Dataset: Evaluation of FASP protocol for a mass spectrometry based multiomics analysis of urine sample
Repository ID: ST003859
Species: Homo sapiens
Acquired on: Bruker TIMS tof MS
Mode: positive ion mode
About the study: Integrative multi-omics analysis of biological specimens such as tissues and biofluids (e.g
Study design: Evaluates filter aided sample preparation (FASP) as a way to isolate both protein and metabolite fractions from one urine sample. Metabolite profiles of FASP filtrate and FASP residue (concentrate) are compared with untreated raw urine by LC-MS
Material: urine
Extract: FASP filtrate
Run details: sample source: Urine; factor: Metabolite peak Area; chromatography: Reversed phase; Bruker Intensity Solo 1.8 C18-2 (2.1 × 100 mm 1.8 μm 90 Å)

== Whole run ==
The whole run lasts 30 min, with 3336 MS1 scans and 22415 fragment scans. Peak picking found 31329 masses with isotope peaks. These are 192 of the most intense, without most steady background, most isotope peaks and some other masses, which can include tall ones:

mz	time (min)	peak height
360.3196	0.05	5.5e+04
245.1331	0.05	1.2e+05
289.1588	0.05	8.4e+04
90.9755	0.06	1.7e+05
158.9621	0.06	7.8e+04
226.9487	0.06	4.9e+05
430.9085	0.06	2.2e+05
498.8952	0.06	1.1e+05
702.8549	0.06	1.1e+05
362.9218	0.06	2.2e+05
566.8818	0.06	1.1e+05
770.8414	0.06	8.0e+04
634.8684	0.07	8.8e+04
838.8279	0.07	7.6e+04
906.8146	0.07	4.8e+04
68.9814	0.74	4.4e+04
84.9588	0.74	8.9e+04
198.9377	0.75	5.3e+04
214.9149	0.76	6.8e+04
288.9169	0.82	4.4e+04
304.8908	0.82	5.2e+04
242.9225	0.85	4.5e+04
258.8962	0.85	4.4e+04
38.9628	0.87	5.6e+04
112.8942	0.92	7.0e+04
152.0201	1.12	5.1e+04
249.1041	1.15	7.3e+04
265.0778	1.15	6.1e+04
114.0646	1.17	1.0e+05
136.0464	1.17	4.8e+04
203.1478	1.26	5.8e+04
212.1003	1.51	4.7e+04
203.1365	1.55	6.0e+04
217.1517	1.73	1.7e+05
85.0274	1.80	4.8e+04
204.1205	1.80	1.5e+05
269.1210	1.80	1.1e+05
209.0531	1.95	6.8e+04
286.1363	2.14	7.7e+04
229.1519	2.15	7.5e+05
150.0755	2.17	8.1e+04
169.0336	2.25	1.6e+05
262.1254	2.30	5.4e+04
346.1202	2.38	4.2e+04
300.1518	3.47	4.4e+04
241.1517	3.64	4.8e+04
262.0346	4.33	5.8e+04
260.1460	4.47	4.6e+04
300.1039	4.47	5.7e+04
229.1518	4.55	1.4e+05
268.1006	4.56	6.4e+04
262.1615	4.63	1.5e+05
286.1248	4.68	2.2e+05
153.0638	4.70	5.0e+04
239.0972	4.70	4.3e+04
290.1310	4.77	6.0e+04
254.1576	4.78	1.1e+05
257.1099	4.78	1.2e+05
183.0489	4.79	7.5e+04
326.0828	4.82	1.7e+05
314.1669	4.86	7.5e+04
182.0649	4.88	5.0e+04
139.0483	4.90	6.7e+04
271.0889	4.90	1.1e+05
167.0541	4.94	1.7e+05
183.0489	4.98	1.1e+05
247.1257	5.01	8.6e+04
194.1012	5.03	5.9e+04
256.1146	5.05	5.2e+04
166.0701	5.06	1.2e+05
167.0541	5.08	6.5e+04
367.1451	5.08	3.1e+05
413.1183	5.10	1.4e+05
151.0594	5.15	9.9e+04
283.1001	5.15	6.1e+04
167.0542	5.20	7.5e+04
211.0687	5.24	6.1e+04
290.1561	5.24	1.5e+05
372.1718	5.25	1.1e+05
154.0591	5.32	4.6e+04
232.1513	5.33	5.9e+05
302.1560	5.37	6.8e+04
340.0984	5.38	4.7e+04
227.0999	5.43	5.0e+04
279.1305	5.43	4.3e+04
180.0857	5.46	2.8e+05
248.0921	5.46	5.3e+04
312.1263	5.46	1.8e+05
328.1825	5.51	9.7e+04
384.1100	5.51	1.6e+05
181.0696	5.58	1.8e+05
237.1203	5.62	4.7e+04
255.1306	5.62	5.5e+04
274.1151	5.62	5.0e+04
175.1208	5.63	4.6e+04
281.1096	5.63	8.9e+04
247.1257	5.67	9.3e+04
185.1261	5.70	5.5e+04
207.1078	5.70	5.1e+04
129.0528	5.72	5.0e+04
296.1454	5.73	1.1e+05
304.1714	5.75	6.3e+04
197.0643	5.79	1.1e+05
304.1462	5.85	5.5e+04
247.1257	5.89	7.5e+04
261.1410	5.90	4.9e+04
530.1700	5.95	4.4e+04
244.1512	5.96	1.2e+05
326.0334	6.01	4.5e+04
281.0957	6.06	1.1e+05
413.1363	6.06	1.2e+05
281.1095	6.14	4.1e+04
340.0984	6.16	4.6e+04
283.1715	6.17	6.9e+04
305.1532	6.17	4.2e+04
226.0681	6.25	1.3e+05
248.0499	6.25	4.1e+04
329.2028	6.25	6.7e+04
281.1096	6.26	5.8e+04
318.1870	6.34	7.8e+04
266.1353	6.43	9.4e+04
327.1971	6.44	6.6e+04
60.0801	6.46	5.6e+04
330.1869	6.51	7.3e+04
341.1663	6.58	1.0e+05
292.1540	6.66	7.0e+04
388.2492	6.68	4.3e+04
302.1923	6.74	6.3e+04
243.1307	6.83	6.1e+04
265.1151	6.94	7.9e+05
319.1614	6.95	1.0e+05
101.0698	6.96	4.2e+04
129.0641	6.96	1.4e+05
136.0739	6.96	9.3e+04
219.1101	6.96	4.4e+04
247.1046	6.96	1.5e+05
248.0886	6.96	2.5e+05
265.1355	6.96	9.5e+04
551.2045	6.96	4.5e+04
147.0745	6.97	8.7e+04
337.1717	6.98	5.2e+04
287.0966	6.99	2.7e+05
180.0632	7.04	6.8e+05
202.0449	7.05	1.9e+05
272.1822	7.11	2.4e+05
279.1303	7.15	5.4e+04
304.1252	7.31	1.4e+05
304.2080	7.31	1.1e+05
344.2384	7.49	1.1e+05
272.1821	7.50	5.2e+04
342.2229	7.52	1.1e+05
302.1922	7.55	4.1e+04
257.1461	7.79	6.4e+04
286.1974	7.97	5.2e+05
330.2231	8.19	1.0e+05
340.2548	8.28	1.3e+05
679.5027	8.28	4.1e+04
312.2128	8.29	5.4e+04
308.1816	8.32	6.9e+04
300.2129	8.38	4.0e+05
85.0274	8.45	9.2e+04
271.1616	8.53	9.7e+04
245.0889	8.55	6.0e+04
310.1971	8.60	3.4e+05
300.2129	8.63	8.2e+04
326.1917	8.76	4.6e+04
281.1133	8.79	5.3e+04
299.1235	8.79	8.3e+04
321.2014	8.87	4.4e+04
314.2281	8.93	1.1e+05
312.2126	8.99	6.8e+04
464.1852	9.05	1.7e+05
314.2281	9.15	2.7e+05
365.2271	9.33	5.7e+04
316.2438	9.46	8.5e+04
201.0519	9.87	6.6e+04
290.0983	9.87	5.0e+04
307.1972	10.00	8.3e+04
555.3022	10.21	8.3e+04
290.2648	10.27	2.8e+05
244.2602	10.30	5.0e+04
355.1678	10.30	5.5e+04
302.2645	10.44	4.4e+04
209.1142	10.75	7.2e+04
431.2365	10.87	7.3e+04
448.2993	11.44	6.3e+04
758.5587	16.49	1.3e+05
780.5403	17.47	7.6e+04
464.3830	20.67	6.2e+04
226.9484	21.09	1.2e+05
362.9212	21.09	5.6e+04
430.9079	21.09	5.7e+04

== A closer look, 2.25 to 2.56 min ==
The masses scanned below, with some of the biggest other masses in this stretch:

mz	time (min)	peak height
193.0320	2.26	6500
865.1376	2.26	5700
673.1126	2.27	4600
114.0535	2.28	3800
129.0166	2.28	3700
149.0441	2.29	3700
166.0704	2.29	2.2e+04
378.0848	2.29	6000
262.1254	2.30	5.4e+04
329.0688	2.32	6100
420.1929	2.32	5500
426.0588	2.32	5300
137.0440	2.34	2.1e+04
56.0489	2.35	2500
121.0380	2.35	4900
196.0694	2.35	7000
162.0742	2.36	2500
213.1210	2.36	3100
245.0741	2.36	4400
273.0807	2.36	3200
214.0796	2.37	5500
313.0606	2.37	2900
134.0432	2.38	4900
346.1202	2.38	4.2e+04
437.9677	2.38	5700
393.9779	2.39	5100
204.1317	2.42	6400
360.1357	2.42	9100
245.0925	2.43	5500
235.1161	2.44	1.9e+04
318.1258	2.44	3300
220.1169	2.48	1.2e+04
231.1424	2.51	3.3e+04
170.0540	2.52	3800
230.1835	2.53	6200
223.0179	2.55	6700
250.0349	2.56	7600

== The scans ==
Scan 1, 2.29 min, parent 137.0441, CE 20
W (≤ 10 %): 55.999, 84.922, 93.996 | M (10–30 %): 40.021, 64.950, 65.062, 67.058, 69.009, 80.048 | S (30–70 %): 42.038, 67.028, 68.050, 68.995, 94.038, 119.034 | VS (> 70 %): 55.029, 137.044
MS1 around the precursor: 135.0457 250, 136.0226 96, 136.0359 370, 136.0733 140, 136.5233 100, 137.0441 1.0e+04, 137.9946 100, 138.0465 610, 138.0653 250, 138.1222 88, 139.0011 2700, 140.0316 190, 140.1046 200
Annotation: C5H5N4O+; most likely C5H4N4O as [M+H]+. No structure assigned. Estimated probability 0.84.
Peak formulas, by exact mass: 137.044: precursor; 119.034: C5H3N4+ (loss of H2O); 94.038: C4H4N3+ (loss of HNCO); 69.009: C2HN2O+ (loss of C3H4N2); 67.028: C3H3N2+ (loss of C2H2N2O); 55.029: C2H3N2+ (loss of C3H2N2O)
Ranked candidates for C5H4N4O [M+H]+: Allopurinol, Oc1ncnc2n[nH]cc12 (0.34); 8H-purin-2-ol, Oc1ncc2c(n1)=NCN=2 (0.10); Hypoxanthine, Oc1ncnc2nc[nH]c12 (0.06); none of these (0.50)

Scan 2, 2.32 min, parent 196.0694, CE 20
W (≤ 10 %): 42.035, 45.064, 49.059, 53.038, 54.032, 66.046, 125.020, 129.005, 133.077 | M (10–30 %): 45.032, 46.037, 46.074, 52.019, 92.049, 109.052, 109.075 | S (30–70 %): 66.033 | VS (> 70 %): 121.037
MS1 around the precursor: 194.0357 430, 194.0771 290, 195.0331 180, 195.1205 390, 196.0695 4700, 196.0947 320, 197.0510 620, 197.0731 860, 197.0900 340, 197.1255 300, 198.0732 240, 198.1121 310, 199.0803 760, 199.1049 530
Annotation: C8H10N3O3+; most likely C8H9N3O3 as [M+H]+. No structure assigned. This scan alone may not settle the call. Estimated probability 0.80.
Peak formulas, by exact mass: 121.037: C6H5N2O+ (loss of C2H5NO2); 109.075: C6H9N2+ (loss of C2HNO3); 92.049: C6H6N+ (loss of C2H4N2O3); 66.033: C4H4N+ (loss of C4H6N2O3); 54.032: C3H4N+ (loss of C5H6N2O3); 53.038: C4H5+ (loss of C4H5N3O3); 52.019: C3H2N+ (loss of C5H8N2O3); 45.032: C2H5O+ (loss of C6H5N3O2); 42.035: C2H4N+ (loss of C6H6N2O3)
Ranked candidates for C8H9N3O3 [M+H]+: O=C(O)CNC(=O)C=Cc1cnc[nH]1 (in silico) (0.12); none of these (0.88)

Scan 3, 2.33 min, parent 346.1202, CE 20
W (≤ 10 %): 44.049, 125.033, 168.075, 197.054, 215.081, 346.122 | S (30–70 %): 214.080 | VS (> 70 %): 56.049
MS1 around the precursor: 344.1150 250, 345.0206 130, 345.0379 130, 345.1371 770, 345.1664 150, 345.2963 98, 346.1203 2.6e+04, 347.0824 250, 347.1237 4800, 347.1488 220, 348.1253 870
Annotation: [M+H]+ of C13H19N3O8; best candidate, uncertain: 3-(3-amino-3-carboxypropyl)uridine, NC(CCn1c(=O)ccn(C2OC(CO)C(O)C2O)c1=O)C(=O)O. Estimated probability 0.68. Class: Pyrimidine nucleosides.
Peak formulas, by exact mass: 346.122: precursor; 214.080: C8H12N3O4+ (loss of C5H8O4); 197.054: C8H9N2O4+ (loss of C5H11NO4); 168.075: C7H10N3O2+ (loss of C6H10O6); 125.033: C5H5N2O2+; 56.049: C3H6N+
Ranked candidates for C13H19N3O8 [M+H]+: 3-(3-amino-3-carboxypropyl)uridine, NC(CCn1c(=O)ccn(C2OC(CO)C(O)C2O)c1=O)C(=O)O (0.68); NC(CC(=O)O)Cn1c(=O)ccn(C2OC(CO)C(O)C2O)c1=O (0.03); none of these (0.29)

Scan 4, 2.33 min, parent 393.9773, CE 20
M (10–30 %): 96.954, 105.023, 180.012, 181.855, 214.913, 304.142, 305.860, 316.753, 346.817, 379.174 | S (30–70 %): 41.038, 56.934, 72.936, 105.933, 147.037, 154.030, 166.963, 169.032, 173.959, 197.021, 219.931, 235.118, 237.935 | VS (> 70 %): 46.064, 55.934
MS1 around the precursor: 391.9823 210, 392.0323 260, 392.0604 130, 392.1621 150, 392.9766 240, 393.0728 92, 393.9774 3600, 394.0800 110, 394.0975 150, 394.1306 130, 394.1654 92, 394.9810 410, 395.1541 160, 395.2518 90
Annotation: Low-mass fragments fit 46.064 C2H8N+, 41.038 C3H5+.

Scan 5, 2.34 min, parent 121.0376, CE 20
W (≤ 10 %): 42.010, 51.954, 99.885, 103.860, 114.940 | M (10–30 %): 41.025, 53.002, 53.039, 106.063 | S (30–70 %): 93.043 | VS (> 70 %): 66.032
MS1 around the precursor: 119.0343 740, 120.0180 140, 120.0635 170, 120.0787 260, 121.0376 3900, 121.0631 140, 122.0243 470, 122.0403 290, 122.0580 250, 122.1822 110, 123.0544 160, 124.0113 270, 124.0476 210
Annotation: Appears at about the same time as scan 2, which has this ion among its fragments, so it may be a piece formed before the scan. Without that clue: Tentative composition C6H5N2O+. This scan alone may not settle the call. Estimated probability 0.80.
Peak formulas, by exact mass: 93.043: C5H5N2+ (loss of CO); 66.032: C4H4N+ (loss of C2HNO); 53.039: C4H5+ (loss of C2N2O); 53.002: C3HO+ (loss of C3H4N2)

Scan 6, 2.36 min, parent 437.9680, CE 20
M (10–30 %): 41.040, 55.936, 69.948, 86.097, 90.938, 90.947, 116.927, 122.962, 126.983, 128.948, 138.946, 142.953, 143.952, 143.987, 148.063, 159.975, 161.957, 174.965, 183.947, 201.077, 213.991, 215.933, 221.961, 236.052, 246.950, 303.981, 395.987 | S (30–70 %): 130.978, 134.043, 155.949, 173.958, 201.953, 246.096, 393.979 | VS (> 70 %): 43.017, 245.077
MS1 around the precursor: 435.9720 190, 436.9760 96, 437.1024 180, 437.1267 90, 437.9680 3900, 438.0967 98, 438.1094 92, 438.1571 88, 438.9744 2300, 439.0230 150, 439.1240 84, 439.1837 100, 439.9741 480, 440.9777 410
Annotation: Likely inorganic or metal-containing ion. Estimated probability 0.65.

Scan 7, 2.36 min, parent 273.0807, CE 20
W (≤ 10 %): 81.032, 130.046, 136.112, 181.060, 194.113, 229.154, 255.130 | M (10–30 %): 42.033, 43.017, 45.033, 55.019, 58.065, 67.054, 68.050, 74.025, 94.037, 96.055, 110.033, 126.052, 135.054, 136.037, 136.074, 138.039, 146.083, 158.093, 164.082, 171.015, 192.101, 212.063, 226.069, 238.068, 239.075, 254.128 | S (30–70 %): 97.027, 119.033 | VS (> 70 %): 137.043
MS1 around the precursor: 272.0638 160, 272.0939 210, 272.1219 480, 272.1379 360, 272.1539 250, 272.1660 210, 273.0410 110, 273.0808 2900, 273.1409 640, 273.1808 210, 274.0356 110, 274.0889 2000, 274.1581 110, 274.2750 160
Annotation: Elutes with scan 1, and together they fit one molecule, C5H4N4O, as [M+H]+ there and [2M+H]+ here. From this scan alone: Possibly a dimer of the ion at 137.043. Low-mass fragments fit 74.025 C2H4NO2+, 68.050 C4H6N+, 67.054 C5H7+, 58.065 C3H8N+, 55.019 C3H3O+, 45.033 C2H5O+, 43.017 C2H3O+, 42.033 C2H4N+. Formula candidates: C9H13N4O6+ 0.35.

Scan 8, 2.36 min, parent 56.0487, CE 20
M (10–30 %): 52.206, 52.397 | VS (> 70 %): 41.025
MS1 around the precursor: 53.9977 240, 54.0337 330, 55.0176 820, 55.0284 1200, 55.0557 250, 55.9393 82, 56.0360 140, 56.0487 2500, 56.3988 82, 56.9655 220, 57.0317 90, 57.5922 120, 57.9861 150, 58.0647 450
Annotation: Tentative composition C3H6N+. Possibly formed in the source. Estimated probability 0.81.

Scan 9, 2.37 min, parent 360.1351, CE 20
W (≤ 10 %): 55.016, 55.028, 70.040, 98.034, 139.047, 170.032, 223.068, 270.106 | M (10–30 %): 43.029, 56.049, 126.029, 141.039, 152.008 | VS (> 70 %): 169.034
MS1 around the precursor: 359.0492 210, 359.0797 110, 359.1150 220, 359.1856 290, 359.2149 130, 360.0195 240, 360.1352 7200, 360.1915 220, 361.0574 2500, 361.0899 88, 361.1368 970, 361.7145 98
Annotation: Low-mass fragments fit 56.049 C3H6N+. Formula candidates: C14H22N3O8+ 0.08.

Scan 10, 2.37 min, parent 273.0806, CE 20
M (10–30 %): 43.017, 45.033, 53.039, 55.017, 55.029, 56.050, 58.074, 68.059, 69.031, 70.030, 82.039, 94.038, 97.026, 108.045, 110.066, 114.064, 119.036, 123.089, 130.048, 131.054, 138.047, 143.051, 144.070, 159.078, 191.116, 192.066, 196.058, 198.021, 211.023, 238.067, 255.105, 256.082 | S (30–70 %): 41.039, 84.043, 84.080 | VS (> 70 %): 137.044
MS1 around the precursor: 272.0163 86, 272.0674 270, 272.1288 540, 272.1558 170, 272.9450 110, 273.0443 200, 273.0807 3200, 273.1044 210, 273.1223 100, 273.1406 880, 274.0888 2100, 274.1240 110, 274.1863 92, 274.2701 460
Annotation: Appears at about the same time as scan 1, and together they fit one molecule, C5H4N4O, as [M+H]+ there and [2M+H]+ here. From this scan alone: Possibly a dimer of the ion at 137.044. Low-mass fragments fit 84.080 C5H10N+, 70.030 C3H4NO+, 56.050 C3H6N+, 55.029 C2H3N2+, 55.017 C3H3O+, 45.033 C2H5O+, 43.017 C2H3O+, 41.039 C3H5+. Possible markers: 84.080 (lysine or pipecolate immonium).

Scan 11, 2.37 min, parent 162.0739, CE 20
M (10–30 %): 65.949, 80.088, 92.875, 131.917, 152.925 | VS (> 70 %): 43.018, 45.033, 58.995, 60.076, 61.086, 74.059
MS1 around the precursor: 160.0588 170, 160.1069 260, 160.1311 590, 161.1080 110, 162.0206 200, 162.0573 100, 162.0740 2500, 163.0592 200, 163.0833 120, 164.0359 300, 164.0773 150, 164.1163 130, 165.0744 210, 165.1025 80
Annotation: Tentative composition C6H12NO4+. This scan alone may not settle the call. Some main peaks are unassigned, so the spectrum may be mixed.

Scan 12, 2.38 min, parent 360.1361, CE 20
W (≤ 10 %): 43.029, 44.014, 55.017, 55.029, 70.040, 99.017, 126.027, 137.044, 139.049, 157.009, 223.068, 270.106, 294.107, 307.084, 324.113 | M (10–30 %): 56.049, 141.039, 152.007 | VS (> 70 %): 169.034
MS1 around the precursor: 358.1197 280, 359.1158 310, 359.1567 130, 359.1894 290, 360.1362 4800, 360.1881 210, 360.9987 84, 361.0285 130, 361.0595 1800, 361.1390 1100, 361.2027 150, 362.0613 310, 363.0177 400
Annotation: Low-mass fragments fit 56.049 C3H6N+. Formula candidates: C14H22N3O8+ 0.48.

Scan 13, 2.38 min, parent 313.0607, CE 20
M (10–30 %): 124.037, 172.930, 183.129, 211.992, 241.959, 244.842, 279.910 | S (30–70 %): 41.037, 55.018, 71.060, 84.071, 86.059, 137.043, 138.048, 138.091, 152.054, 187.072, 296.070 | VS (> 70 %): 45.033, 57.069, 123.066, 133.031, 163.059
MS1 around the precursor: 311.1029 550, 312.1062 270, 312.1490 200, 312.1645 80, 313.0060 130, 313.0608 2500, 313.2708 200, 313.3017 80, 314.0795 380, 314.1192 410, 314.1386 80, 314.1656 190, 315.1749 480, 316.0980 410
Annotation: Tentative composition C10H14N2NaO8+. Another ion of the same compound would help confirm this. Estimated probability 0.70.
Peak formulas, by exact mass: 187.072: C7H11N2O4+ (loss of C3H3NaO4); 163.059: C6H11O5+ (loss of C4H3N2NaO3); 152.054: C4H10NO5+ (loss of C6H4NNaO3); 138.091: C8H12NO+ (loss of C2H2NNaO7); 137.043: C4H9O5+ (loss of C6H5N2NaO3); 124.037: C4H7NNaO2+ (loss of C6H7NO6); 123.066: C4H11O4+ (loss of C6H3N2NaO4); 86.059: C4H8NO+; 71.060: C3H7N2+; 57.069: C4H9+; 55.018: C3H3O+; 45.033: C2H5O+; 41.037: C3H5+

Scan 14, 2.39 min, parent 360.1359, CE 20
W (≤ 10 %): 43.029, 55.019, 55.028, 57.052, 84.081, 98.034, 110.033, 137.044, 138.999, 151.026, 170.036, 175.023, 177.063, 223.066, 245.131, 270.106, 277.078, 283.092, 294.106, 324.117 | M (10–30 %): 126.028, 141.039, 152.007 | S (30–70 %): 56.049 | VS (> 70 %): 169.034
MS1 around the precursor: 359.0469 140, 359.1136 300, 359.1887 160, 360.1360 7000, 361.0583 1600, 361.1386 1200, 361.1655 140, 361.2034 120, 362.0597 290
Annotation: Low-mass fragments fit 56.049 C3H6N+, 55.028 C2H3N2+. Formula candidates: C14H22N3O8+ 0.11.

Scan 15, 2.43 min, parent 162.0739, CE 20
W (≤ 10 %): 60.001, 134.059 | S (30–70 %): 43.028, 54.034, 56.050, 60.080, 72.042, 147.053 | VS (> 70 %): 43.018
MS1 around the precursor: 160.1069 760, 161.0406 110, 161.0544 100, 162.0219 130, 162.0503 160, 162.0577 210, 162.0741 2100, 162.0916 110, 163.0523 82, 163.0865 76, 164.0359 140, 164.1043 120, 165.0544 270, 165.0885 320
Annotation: Tentative composition C6H12NO4+. Estimated probability 0.75.
Peak formulas, by exact mass: 72.042: C3H6NO+ (loss of C3H6O3); 60.080: C3H10N+ (loss of C3H2O4); 56.050: C3H6N+ (loss of C3H6O4); 54.034: C3H4N+ (loss of C3H8O4); 43.018: C2H3O+ (loss of C4H9NO3)

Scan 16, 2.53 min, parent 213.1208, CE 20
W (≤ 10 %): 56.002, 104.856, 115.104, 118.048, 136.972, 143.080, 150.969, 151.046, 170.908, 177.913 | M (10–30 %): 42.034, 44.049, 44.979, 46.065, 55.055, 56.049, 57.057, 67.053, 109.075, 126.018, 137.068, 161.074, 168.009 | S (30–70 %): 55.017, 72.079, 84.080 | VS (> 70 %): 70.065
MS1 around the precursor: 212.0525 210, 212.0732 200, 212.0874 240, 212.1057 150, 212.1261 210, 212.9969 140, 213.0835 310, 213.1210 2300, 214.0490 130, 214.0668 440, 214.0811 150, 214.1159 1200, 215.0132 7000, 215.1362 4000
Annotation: C10H17N2O3+; most likely C10H16N2O3 as [M+H]+. No structure assigned. This scan alone may not settle the call. Estimated probability 0.78.
Peak formulas, by exact mass: 126.018: C5H4NO3+ (loss of C5H13N); 109.075: C6H9N2+ (loss of C4H8O3); 84.080: C5H10N+ (loss of C5H7NO3); 72.079: C4H10N+ (loss of C6H7NO3); 70.065: C4H8N+ (loss of C6H9NO3); 67.053: C5H7+ (loss of C5H10N2O3); 56.049: C3H6N+ (loss of C7H11NO3); 55.055: C4H7+ (loss of C6H10N2O3); 55.017: C3H3O+ (loss of C7H14N2O2); 46.065: C2H8N+ (loss of C8H9NO3); 44.049: C2H6N+ (loss of C8H11NO3); 42.034: C2H4N+ (loss of C8H13NO3)

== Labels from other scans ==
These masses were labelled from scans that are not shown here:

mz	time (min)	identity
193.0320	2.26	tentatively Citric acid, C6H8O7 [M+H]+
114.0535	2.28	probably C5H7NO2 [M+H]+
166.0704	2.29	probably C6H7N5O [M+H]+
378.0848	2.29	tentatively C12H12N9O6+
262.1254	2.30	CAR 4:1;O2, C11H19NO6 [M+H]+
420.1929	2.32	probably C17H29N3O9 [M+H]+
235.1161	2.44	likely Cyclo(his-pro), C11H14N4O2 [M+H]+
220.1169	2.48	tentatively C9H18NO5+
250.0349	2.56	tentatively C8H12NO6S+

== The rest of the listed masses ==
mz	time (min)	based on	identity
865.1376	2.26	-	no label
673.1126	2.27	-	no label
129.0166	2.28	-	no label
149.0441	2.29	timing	probably [M+H-NH3]+ of the molecule that gives 166.0704 (C6H7N5O)
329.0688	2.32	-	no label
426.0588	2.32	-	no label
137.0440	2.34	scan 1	probably C5H4N4O [M+H]+
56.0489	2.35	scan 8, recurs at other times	tentatively C3H6N+ (perhaps background, or a peak's tail)
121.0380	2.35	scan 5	tentatively C6H5N2O+
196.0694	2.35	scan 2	probably C8H9N3O3 [M+H]+
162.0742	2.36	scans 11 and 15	tentatively C6H12NO4+ (the spectrum may be mixed)
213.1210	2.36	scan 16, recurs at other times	probably C10H16N2O3 [M+H]+ (perhaps background, or a peak's tail)
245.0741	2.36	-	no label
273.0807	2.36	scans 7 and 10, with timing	probably [2M+H]+ of the molecule that gives 137.0440 (C5H4N4O)
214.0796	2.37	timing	probably an in-source fragment of the molecule that gives 346.1202 (tentatively 3-(3-amino-3-carboxypropyl)uridine)
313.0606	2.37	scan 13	tentatively C10H14N2NaO8+
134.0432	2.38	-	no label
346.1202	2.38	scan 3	tentatively 3-(3-amino-3-carboxypropyl)uridine, C13H19N3O8 [M+H]+
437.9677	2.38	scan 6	probably an inorganic or metal-containing ion
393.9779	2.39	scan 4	no label
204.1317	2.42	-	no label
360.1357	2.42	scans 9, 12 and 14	no label
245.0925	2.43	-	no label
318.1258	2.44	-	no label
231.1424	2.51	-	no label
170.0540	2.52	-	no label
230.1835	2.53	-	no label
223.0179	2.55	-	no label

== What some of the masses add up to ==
- At 2.29 min, 2 masses probably come from one molecule, C6H7N5O: 166.0704 [M+H]+ and 149.0441 [M+H-NH3]+.
- At 2.34 min, 2 masses probably come from one molecule, C5H4N4O: 137.0440 [M+H]+ and 273.0807 [2M+H]+.
- At 2.38 min, 2 masses probably come from one molecule, tentatively 3-(3-amino-3-carboxypropyl)uridine (C13H19N3O8): 346.1202 [M+H]+ and 214.0796 fragment.